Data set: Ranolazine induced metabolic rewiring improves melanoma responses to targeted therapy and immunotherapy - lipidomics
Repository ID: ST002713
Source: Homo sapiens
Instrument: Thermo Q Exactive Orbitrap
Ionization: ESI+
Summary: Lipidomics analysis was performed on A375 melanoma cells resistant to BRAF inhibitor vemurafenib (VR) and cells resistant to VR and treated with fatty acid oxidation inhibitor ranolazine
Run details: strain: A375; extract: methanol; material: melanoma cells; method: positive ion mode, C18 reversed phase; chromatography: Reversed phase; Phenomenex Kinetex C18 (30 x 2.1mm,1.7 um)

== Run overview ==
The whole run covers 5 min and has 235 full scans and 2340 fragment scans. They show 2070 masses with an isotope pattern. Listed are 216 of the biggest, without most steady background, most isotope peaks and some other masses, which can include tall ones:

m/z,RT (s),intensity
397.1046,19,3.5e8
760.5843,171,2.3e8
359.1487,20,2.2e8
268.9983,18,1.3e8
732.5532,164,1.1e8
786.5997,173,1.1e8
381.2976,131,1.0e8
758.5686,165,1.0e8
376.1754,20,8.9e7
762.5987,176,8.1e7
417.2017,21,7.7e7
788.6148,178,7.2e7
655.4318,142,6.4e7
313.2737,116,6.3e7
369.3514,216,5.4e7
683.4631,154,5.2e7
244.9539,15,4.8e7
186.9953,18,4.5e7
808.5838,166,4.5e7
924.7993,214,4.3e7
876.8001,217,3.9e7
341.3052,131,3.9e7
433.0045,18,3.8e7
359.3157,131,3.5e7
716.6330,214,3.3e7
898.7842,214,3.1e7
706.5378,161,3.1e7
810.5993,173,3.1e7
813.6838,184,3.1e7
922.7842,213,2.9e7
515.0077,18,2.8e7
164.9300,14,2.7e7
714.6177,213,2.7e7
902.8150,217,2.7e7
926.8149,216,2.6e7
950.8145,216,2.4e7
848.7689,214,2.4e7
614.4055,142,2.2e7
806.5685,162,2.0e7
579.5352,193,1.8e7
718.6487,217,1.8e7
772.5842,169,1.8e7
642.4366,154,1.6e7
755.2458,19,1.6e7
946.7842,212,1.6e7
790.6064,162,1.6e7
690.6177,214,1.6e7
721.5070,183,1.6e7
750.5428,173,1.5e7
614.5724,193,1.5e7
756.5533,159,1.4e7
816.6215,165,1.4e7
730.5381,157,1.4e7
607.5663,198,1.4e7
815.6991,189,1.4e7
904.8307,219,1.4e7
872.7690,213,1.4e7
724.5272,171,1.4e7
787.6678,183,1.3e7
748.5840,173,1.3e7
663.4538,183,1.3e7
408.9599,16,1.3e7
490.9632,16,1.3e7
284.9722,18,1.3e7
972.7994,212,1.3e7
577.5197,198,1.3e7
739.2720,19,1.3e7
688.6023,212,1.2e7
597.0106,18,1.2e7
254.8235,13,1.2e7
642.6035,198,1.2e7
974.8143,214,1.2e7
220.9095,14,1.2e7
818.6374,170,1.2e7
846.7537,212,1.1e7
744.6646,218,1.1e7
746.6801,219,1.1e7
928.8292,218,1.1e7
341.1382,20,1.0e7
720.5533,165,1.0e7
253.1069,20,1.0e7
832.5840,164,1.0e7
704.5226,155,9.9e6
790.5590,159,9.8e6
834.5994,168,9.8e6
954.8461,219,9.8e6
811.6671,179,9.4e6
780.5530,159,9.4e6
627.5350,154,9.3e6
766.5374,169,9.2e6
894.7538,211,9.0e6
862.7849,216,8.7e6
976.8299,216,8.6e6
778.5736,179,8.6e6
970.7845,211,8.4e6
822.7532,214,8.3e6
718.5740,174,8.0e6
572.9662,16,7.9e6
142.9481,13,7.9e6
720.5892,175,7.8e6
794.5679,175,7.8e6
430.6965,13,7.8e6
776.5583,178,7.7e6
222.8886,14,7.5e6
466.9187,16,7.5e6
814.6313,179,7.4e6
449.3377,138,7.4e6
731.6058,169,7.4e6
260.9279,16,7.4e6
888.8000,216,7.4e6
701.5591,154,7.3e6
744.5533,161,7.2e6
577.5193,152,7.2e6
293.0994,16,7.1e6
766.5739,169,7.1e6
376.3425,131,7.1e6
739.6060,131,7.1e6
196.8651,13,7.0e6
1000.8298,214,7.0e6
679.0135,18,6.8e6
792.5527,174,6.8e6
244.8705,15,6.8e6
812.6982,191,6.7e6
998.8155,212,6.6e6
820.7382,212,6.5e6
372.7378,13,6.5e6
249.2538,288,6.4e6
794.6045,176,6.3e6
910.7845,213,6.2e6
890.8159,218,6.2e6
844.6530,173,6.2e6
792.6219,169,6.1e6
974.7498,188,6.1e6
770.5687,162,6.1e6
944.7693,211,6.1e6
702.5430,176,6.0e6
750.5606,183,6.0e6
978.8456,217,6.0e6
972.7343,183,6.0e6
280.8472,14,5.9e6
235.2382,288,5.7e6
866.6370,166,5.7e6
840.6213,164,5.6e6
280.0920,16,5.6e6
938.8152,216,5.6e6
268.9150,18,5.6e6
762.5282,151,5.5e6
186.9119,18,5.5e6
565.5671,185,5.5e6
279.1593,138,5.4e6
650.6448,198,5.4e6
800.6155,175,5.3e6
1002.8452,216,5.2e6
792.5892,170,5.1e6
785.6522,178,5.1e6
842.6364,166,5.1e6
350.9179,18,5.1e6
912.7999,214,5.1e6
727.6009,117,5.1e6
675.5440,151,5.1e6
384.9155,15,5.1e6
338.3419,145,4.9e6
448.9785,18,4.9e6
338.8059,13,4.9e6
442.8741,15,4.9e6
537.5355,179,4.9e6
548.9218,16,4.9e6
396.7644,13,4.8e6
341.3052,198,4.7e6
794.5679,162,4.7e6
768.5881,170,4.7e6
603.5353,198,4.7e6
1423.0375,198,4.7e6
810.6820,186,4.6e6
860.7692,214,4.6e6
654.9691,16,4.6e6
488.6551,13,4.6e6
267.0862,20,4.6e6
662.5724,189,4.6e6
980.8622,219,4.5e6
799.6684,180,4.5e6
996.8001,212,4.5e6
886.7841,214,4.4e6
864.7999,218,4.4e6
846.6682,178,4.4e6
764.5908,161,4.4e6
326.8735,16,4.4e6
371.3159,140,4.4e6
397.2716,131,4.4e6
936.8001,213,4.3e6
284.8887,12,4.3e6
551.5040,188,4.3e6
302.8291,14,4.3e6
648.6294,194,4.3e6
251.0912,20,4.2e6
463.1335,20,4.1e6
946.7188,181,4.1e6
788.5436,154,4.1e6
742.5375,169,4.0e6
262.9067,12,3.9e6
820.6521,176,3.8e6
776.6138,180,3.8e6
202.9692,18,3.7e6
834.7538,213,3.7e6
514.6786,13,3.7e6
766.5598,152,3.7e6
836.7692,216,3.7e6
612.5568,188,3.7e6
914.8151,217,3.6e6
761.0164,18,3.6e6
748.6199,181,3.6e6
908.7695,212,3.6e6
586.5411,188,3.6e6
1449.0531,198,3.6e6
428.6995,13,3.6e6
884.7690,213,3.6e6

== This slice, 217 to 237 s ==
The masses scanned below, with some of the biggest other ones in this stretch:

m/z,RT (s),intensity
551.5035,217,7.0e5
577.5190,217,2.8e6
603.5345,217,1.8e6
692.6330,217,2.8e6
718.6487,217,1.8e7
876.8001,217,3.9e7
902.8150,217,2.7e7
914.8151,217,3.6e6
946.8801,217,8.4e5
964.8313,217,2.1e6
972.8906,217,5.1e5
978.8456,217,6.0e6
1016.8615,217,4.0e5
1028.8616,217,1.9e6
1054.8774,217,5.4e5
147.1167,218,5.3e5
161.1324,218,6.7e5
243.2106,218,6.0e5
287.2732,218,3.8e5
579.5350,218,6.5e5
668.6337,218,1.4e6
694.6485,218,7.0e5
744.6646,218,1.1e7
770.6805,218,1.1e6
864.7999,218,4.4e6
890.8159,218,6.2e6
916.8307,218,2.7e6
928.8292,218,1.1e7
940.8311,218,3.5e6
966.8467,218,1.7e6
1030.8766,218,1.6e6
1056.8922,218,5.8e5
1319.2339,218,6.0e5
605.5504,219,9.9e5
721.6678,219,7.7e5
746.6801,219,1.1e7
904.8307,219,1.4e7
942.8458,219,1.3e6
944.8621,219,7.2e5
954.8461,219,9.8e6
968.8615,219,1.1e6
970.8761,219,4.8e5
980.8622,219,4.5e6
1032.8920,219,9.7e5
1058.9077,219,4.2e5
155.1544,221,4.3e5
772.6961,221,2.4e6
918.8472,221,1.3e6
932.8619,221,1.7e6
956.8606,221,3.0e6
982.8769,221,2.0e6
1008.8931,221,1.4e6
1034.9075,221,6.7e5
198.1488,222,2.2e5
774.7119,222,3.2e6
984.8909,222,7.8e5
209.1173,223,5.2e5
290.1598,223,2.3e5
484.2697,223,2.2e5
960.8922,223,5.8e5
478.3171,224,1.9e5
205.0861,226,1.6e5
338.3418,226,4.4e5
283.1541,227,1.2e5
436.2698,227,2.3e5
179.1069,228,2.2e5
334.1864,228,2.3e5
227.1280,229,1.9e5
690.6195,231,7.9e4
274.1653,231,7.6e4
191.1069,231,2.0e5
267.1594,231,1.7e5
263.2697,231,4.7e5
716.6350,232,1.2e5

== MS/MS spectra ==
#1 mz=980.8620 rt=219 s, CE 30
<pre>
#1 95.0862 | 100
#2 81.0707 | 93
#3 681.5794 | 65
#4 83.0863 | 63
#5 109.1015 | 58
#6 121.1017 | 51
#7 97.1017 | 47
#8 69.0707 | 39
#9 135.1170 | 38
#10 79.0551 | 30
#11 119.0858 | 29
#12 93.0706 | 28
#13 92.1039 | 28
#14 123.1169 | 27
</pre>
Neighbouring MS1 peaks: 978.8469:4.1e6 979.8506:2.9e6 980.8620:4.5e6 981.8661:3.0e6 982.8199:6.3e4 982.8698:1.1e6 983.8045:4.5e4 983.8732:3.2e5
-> Likely formula C63H110O6 ([M+NH4]+, ion C63H114NO6+).
Assigned peaks: m/z 69.0707 C5H9+; m/z 79.0551 C6H7+; m/z 81.0707 C6H9+; m/z 83.0863 C6H11+; m/z 93.0706 C7H9+; m/z 95.0862 C7H11+; m/z 97.1017 C7H13+; m/z 109.1015 C8H13+; m/z 119.0858 C9H11+; m/z 121.1017 C9H13+; m/z 123.1169 C9H15+; m/z 135.1170 C10H15+

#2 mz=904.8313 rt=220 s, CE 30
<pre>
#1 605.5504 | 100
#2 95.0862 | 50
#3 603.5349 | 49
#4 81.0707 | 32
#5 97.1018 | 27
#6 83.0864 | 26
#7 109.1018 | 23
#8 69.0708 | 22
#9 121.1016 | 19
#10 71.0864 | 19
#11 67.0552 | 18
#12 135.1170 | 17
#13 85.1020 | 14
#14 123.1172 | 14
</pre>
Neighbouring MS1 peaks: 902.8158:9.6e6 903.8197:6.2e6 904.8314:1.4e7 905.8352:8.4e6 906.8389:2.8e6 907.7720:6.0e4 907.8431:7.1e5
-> triacylglycerol; TG 54:2; C57H106O6; [M+NH4]+. Only the total of carbons and double bonds is known.
Assigned peaks: m/z 67.0552 C5H7+; m/z 69.0708 C5H9+; m/z 71.0864 C5H11+; m/z 81.0707 C6H9+; m/z 83.0864 C6H11+; m/z 85.1020 C6H13+; m/z 95.0862 C7H11+; m/z 97.1018 C7H13+; m/z 109.1018 C8H13+; m/z 121.1016 C9H13+; m/z 123.1172 C9H15+; m/z 135.1170 C10H15+

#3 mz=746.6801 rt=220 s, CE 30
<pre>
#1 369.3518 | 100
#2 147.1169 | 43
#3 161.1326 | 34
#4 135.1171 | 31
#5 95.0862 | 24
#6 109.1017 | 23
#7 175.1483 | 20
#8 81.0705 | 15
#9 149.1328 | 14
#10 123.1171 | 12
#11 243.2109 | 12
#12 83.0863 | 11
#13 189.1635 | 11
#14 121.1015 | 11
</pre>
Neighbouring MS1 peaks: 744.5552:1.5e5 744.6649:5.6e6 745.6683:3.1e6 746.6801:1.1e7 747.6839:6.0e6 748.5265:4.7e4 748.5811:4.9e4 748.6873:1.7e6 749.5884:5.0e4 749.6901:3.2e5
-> Fragments are those of a cholesteryl ester. Mass fits CE 24:4, C51H84O2, as [M+NH4]+.
Assigned peaks: m/z 81.0705 C6H9+; m/z 83.0863 C6H11+; m/z 95.0862 C7H11+; m/z 109.1017 C8H13+; m/z 121.1015 C9H13+; m/z 123.1171 C9H15+; m/z 135.1171 C10H15+; m/z 147.1169 C11H15+; m/z 149.1328 C11H17+; m/z 161.1326 C12H17+; m/z 175.1483 C13H19+; m/z 243.2109 C18H27+; m/z 369.3518 C27H45+

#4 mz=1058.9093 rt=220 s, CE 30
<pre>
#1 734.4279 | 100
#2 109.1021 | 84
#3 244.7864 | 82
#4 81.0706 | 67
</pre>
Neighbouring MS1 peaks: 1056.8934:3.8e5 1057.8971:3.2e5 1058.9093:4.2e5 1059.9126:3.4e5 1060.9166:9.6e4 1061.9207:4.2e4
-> Ion formula probably C69H120NO6+. Some main peaks are unassigned, so the spectrum may be mixed.

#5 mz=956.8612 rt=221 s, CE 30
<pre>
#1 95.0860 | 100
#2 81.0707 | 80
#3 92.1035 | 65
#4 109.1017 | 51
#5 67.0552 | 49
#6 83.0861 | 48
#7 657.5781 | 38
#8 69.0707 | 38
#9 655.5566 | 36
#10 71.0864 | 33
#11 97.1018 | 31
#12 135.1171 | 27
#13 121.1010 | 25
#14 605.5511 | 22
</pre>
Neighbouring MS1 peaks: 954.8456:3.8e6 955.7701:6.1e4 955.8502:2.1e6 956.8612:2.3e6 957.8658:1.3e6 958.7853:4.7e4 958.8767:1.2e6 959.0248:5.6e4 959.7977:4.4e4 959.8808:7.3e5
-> The ion is C61H114NO6+.
Assigned peaks: m/z 67.0552 C5H7+; m/z 69.0707 C5H9+; m/z 71.0864 C5H11+; m/z 81.0707 C6H9+; m/z 83.0861 C6H11+; m/z 95.0860 C7H11+; m/z 97.1018 C7H13+; m/z 109.1017 C8H13+; m/z 121.1010 C9H13+; m/z 135.1171 C10H15+; m/z 605.5511 C39H73O4+; m/z 655.5566 C42H73NO4+•

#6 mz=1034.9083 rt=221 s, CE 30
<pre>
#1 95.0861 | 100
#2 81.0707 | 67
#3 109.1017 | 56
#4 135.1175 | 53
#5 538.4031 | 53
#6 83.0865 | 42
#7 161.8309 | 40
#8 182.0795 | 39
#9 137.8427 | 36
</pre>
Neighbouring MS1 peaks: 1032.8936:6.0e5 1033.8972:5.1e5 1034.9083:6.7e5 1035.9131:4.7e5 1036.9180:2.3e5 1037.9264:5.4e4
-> Likely formula C67H116O6 ([M+NH4]+, ion C67H120NO6+). Likely class: Glycerolipids.
Assigned peaks: m/z 81.0707 C6H9+; m/z 83.0865 C6H11+; m/z 95.0861 C7H11+; m/z 109.1017 C8H13+; m/z 135.1175 C10H15+

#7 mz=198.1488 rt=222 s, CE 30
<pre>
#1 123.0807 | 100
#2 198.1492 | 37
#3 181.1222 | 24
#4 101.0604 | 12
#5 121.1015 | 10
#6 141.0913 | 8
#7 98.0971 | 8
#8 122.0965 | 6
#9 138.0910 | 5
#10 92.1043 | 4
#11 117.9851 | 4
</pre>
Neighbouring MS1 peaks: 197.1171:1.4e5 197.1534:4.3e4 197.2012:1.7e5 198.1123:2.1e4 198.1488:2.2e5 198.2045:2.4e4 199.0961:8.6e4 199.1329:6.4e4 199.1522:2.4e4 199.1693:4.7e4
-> The ion is C11H20NO2+.
Assigned peaks: m/z 98.0971 C6H12N+ loss of C5H8O2; m/z 101.0604 C5H9O2+ loss of C6H11N; m/z 121.1015 C9H13+ loss of C2H7NO2; m/z 122.0965 C8H12N+ loss of C3H8O2; m/z 123.0807 C8H11O+ loss of C3H9NO; m/z 141.0913 C8H13O2+ loss of C3H7N; m/z 198.1492 C11H20NO2+ (precursor)

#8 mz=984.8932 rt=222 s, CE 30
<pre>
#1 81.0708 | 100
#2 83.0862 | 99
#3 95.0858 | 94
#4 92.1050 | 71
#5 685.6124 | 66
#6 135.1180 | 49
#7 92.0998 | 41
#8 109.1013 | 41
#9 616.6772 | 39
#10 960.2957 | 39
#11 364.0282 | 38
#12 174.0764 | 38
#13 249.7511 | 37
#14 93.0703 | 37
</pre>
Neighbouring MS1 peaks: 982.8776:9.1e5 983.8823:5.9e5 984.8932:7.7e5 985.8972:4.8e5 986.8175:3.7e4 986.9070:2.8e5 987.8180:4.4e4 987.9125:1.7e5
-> The ion is C63H118NO6+. Likely class: Glycerolipids.
Assigned peaks: m/z 81.0708 C6H9+; m/z 83.0862 C6H11+; m/z 93.0703 C7H9+; m/z 95.0858 C7H11+; m/z 109.1013 C8H13+; m/z 135.1180 C10H15+; m/z 174.0764 C7H12NO4+; m/z 616.6772 C43H86N+

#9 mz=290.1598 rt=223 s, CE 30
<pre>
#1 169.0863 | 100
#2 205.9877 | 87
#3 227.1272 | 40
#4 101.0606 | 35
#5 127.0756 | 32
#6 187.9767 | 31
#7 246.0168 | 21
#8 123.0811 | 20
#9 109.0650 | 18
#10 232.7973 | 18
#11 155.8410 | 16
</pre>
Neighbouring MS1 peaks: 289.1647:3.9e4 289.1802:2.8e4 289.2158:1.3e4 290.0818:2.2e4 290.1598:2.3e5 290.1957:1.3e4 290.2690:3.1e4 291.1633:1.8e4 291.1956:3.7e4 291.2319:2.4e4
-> Ion formula probably C13H24NO6+. The call may need more than this one scan.

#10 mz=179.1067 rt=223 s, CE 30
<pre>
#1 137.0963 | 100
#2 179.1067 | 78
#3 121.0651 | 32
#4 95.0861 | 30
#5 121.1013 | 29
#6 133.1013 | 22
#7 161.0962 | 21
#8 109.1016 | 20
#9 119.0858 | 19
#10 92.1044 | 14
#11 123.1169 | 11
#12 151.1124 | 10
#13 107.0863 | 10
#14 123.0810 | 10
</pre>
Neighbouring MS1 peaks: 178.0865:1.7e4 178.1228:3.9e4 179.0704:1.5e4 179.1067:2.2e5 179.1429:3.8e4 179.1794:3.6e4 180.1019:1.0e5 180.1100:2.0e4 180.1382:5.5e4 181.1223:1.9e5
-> The ion is C11H15O2+.
Assigned peaks: m/z 95.0861 C7H11+ loss of C4H4O2; m/z 107.0863 C8H11+ loss of C3H4O2; m/z 109.1016 C8H13+ loss of C3H2O2; m/z 119.0858 C9H11+ loss of C2H4O2; m/z 121.0651 C8H9O+ loss of C3H6O; m/z 121.1013 C9H13+ loss of C2H2O2; m/z 123.0810 C8H11O+ loss of C3H4O; m/z 123.1169 C9H15+ loss of C2O2; m/z 133.1013 C10H13+ loss of CH2O2; m/z 137.0963 C9H13O+ loss of C2H2O; m/z 151.1124 C10H15O+ loss of CO; m/z 161.0962 C11H13O+ loss of H2O; m/z 179.1067 C11H15O2+ (precursor)

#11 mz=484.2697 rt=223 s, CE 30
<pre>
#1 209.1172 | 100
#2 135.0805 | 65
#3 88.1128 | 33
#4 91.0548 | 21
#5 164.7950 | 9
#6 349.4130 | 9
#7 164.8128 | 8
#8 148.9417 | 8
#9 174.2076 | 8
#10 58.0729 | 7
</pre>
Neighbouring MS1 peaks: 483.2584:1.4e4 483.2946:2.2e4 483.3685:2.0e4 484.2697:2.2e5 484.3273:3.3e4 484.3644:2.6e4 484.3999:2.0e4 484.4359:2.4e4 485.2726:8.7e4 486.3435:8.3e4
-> Ion formula probably C28H38NO6+. Another ion of the same compound would help confirm this.
Assigned peaks: m/z 88.1128 C5H14N+; m/z 91.0548 C7H7+; m/z 135.0805 C9H11O+

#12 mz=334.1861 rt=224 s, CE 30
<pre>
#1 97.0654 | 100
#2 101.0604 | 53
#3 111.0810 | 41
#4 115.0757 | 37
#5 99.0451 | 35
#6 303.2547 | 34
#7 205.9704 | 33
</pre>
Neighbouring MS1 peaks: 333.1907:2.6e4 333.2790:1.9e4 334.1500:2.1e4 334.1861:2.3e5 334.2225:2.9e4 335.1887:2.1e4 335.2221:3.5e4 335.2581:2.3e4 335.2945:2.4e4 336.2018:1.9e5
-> Ion formula probably C15H28NO7+. A better scan would help confirm this.
Assigned peaks: m/z 97.0654 C6H9O+; m/z 99.0451 C5H7O2+; m/z 101.0604 C5H9O2+; m/z 111.0810 C7H11O+; m/z 115.0757 C6H11O2+

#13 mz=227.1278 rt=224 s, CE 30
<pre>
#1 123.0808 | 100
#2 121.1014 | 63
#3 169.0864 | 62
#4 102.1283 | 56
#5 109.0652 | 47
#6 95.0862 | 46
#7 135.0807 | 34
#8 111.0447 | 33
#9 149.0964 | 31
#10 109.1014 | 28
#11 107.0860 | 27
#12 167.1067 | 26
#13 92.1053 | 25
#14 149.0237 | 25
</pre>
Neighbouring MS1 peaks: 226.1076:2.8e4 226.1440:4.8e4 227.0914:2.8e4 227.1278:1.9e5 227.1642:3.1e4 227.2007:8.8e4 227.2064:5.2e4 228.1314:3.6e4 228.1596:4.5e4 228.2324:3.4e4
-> Likely formula C12H18O4 ([M+H]+, ion C12H19O4+). The spectrum may be mixed.
Assigned peaks: m/z 95.0862 C7H11+ loss of C5H8O4; m/z 107.0860 C8H11+ loss of C4H8O4; m/z 109.0652 C7H9O+ loss of C5H10O3; m/z 109.1014 C8H13+ loss of C4H6O4; m/z 111.0447 C6H7O2+ loss of C6H12O2; m/z 121.1014 C9H13+ loss of C3H6O4; m/z 123.0808 C8H11O+ loss of C4H8O3; m/z 135.0807 C9H11O+ loss of C3H8O3; m/z 149.0964 C10H13O+ loss of C2H6O3; m/z 167.1067 C10H15O2+ loss of C2H4O2; m/z 169.0864 C9H13O3+ loss of C3H6O

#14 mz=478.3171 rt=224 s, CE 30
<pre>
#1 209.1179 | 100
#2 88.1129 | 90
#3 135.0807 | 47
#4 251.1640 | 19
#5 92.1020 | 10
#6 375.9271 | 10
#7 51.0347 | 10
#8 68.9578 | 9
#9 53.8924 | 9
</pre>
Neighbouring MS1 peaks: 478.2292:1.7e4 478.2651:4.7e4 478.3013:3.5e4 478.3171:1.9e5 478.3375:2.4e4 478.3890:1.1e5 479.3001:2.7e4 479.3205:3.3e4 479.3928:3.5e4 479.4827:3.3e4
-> Ion formula probably C27H44NO6+. Likely class: Benzene and substituted derivatives. The spectrum may be mixed.
Assigned peaks: m/z 135.0807 C9H11O+; m/z 209.1179 C12H17O3+

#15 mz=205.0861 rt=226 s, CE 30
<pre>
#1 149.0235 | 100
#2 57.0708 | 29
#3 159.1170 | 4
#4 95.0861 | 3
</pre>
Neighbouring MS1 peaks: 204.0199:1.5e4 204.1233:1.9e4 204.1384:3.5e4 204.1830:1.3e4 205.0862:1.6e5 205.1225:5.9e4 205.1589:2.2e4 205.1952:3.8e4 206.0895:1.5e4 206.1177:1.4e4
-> Tentatively Monobutyl phthalate, CCCCOC(=O)c1ccccc1C(=O)O or a related isomer (C12H14O4, [M+H-H2O]+).
Assigned peaks: m/z 57.0708 C4H9+ loss of C8H4O3; m/z 149.0235 C8H5O3+ loss of C4H8
Chance of each structure for C12H14O4 [M+H-H2O]+: Monobutyl phthalate, CCCCOC(=O)c1ccccc1C(=O)O: 0.49; none of these: 0.51

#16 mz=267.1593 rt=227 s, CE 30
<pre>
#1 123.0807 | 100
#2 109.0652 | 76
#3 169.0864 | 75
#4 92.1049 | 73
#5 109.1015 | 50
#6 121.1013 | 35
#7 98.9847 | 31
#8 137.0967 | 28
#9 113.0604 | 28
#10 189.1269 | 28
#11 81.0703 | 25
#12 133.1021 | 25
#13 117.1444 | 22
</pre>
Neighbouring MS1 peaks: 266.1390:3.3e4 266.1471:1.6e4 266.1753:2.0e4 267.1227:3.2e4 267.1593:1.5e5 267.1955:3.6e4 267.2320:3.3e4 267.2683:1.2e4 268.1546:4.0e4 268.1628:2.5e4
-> The ion is C15H23O4+.
Assigned peaks: m/z 81.0703 C6H9+ loss of C9H14O4; m/z 109.0652 C7H9O+ loss of C8H14O3; m/z 109.1015 C8H13+ loss of C7H10O4; m/z 113.0604 C6H9O2+ loss of C9H14O2; m/z 121.1013 C9H13+ loss of C6H10O4; m/z 123.0807 C8H11O+ loss of C7H12O3; m/z 133.1021 C10H13+ loss of C5H10O4; m/z 137.0967 C9H13O+ loss of C6H10O3; m/z 169.0864 C9H13O3+ loss of C6H10O

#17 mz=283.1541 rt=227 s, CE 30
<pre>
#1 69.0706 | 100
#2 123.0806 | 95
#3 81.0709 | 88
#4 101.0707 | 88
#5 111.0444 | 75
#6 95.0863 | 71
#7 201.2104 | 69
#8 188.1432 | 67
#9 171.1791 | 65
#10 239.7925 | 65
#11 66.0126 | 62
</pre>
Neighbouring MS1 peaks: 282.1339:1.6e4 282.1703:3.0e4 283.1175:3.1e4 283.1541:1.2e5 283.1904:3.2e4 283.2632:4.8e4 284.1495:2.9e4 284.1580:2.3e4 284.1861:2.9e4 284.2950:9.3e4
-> Ion formula probably C15H23O5+. The spectrum may be mixed.
Assigned peaks: m/z 69.0706 C5H9+; m/z 81.0709 C6H9+; m/z 95.0863 C7H11+ loss of C8H12O5; m/z 111.0444 C6H7O2+ loss of C9H16O3; m/z 123.0806 C8H11O+ loss of C7H12O4

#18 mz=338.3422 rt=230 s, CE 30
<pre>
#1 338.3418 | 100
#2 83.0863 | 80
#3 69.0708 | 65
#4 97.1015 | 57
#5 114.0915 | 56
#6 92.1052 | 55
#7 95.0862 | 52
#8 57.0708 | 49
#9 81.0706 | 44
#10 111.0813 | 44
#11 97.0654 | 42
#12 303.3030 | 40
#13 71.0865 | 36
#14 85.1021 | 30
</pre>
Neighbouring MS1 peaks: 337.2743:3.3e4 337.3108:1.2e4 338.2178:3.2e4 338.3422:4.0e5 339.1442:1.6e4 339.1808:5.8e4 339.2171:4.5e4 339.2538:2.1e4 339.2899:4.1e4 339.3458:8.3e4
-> A weak lead: FA 22:1 amide, C22H43NO, [M+H]+.
Assigned peaks: m/z 57.0708 C4H9+; m/z 69.0708 C5H9+; m/z 71.0865 C5H11+; m/z 81.0706 C6H9+; m/z 83.0863 C6H11+; m/z 85.1021 C6H13+; m/z 95.0862 C7H11+; m/z 97.0654 C6H9O+; m/z 97.1015 C7H13+; m/z 111.0813 C7H11O+; m/z 114.0915 C6H12NO+; m/z 338.3418 C22H44NO+ (precursor)

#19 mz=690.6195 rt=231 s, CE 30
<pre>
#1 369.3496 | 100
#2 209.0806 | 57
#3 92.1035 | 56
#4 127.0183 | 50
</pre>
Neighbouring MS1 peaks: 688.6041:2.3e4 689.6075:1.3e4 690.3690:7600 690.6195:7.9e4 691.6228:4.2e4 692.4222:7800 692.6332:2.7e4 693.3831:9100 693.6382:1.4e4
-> Ion formula probably C47H80NO2+.

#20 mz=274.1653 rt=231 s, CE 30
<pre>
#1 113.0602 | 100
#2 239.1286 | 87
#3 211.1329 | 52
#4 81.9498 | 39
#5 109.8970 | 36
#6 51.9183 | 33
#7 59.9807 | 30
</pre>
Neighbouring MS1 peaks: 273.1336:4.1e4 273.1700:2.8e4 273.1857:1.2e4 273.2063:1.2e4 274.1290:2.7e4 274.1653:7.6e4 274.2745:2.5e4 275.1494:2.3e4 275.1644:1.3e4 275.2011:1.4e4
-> Ion formula probably C13H24NO5+. The spectrum may be mixed.
Assigned peaks: m/z 113.0602 C6H9O2+ loss of C7H15NO3; m/z 211.1329 C12H19O3+ loss of CH5NO2; m/z 239.1286 C13H19O4+ loss of H2O + NH3

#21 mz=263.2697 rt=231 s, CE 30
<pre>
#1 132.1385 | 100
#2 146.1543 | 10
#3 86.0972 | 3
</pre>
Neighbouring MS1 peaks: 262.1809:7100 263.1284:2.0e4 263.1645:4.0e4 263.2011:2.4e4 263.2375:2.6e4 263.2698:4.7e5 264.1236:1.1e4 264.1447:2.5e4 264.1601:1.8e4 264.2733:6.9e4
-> The ion at 132.1385 would be the monomer if this is a proton-bound dimer. Fragments with one fitting formula: 146.1543 C8H20NO+, 132.1385 C7H18NO+. No formula scored well. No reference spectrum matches.

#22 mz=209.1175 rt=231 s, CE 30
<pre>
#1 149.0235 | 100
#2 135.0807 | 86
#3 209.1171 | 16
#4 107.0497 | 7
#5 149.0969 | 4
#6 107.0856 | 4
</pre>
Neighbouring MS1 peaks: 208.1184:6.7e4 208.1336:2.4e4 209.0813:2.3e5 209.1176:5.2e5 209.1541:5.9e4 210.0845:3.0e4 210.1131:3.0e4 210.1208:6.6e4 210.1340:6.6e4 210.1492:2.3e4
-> The ion is C12H17O3+. Possibly formed in the source.

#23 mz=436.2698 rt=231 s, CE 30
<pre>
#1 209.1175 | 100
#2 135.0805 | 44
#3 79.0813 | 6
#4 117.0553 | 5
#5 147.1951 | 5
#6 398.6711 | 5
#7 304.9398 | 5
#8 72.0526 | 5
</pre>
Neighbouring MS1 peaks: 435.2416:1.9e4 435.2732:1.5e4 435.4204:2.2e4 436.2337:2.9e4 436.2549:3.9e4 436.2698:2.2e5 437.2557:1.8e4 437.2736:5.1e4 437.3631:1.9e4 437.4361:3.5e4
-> Likely CC(C)OCC(O)COc1ccc(C(C)(C)c2ccc(OCC(O)CO)cc2)cc1 (C24H34O6, [M+NH4]+). Likely class: Benzene and substituted derivatives.
Assigned peaks: m/z 117.0553 C5H9O3+; m/z 135.0805 C9H11O+; m/z 209.1175 C12H17O3+
Chance of each structure for C24H34O6 [M+NH4]+: CC(C)OCC(O)COc1ccc(C(C)(C)c2ccc(OCC(O)CO)cc2)cc1: 0.78; none of these: 0.22

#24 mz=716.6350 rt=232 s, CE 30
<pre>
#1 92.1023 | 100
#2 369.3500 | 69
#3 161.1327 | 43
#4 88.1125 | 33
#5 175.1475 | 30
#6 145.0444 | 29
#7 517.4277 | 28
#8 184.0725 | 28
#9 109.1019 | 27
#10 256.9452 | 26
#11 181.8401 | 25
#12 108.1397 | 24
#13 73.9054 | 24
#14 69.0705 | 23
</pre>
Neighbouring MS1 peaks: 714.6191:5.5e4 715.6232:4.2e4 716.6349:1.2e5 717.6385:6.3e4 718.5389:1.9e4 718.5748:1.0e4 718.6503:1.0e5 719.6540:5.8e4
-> Ion formula probably C49H82NO2+. Some main peaks are unassigned, so the spectrum may be mixed.

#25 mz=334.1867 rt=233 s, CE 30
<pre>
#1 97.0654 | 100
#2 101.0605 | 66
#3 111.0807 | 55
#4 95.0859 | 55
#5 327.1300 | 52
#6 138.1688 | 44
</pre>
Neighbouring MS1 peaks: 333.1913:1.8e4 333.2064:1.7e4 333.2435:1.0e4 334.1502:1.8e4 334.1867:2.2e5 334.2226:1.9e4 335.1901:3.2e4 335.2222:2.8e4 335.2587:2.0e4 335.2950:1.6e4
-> Likely formula C15H24O7 ([M+NH4]+, ion C15H28NO7+). A better scan would help confirm this.
Assigned peaks: m/z 95.0859 C7H11+; m/z 97.0654 C6H9O+; m/z 101.0605 C5H9O2+; m/z 111.0807 C7H11O+

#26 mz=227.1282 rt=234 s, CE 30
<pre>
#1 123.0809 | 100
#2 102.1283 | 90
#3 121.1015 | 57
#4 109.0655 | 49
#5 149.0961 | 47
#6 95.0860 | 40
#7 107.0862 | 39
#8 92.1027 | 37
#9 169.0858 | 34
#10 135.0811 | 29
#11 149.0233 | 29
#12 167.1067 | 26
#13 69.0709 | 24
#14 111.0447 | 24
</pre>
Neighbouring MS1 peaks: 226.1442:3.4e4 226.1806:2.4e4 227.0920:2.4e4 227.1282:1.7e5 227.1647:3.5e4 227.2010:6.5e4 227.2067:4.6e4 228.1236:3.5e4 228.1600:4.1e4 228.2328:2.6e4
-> Likely formula C12H18O4 ([M+H]+, ion C12H19O4+).
Assigned peaks: m/z 69.0709 C5H9+ loss of C7H10O4; m/z 95.0860 C7H11+ loss of C5H8O4; m/z 107.0862 C8H11+ loss of C4H8O4; m/z 109.0655 C7H9O+ loss of C5H10O3; m/z 111.0447 C6H7O2+ loss of C6H12O2; m/z 121.1015 C9H13+ loss of C3H6O4; m/z 123.0809 C8H11O+ loss of C4H8O3; m/z 135.0811 C9H11O+ loss of C3H8O3; m/z 149.0961 C10H13O+ loss of C2H6O3; m/z 167.1067 C10H15O2+ loss of C2H4O2

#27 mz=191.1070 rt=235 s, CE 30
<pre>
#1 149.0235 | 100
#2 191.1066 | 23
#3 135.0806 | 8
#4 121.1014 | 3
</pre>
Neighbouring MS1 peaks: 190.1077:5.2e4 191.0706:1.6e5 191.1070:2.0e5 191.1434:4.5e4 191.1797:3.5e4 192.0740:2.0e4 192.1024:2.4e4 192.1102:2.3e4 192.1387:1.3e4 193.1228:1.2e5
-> The ion is C12H15O2+. Another ion of the same compound would help confirm this. Some main peaks are unassigned, so the spectrum may be mixed. The spectrum may be mixed.

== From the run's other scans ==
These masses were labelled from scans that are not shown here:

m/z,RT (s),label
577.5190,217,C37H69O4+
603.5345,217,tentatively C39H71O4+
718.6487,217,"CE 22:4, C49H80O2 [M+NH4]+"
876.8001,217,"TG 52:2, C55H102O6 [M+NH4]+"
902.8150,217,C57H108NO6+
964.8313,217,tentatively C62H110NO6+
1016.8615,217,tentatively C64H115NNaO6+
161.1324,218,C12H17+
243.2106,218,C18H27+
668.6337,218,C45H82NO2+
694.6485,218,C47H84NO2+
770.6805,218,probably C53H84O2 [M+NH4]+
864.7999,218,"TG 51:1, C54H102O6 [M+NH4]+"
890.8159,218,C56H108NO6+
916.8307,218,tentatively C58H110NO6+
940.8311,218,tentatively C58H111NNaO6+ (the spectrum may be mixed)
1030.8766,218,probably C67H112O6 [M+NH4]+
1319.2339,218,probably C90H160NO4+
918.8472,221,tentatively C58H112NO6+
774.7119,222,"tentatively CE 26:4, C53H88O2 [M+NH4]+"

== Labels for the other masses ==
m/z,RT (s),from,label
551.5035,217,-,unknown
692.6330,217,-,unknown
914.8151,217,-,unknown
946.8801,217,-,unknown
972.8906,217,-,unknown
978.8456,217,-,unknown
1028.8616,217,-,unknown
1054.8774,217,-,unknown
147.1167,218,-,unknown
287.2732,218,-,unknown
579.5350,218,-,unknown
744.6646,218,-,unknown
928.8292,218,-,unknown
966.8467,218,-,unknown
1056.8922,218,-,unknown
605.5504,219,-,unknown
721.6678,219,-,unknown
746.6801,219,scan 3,"CE 24:4, C51H84O2 [M+NH4]+"
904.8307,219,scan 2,"TG 54:2, C57H106O6 [M+NH4]+"
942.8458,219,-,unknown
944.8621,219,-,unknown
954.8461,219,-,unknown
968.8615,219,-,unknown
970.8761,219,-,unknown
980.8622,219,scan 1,probably C63H110O6 [M+NH4]+
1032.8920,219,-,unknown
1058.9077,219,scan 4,tentatively C69H120NO6+ (the spectrum may be mixed)
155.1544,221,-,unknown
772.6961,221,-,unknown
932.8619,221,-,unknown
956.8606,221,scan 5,C61H114NO6+
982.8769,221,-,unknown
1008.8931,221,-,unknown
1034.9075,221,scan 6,probably C67H116O6 [M+NH4]+
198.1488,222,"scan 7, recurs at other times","C11H20NO2+ (perhaps background, or a peak's tail)"
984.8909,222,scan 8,C63H118NO6+
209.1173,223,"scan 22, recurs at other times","probably C12H17O3+ (perhaps background, or a peak's tail)"
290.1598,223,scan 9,tentatively C13H24NO6+
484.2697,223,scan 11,tentatively C28H38NO6+
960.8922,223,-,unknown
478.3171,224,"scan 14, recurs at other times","tentatively C27H44NO6+ (the spectrum may be mixed) (perhaps background, or a peak's tail)"
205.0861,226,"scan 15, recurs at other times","tentatively Monobutyl phthalate or an isomer, C12H14O4 [M+H-H2O]+, usually a lab contaminant (perhaps background, or a peak's tail)"
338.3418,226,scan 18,"tentatively FA 22:1 amide, C22H43NO [M+H]+, usually a lab contaminant"
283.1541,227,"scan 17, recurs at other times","tentatively C15H23O5+ (the spectrum may be mixed) (perhaps background, or a peak's tail)"
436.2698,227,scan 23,"likely CC(C)OCC(O)COc1ccc(C(C)(C)c2ccc(OCC(O)CO)cc2)cc1, C24H34O6 [M+NH4]+, usually a lab contaminant"
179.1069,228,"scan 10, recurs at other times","C11H15O2+ (perhaps background, or a peak's tail)"
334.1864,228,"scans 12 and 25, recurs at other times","probably C15H24O7 [M+NH4]+ (perhaps background, or a peak's tail)"
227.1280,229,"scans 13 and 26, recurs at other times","probably C12H18O4 [M+H]+ (the spectrum may be mixed) (perhaps background, or a peak's tail)"
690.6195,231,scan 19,tentatively C47H80NO2+
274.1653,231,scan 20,tentatively C13H24NO5+ (the spectrum may be mixed)
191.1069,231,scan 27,probably C12H15O2+ (the spectrum may be mixed)
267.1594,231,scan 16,C15H23O4+
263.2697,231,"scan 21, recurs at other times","unknown (perhaps background, or a peak's tail)"
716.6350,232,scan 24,tentatively C49H82NO2+ (the spectrum may be mixed)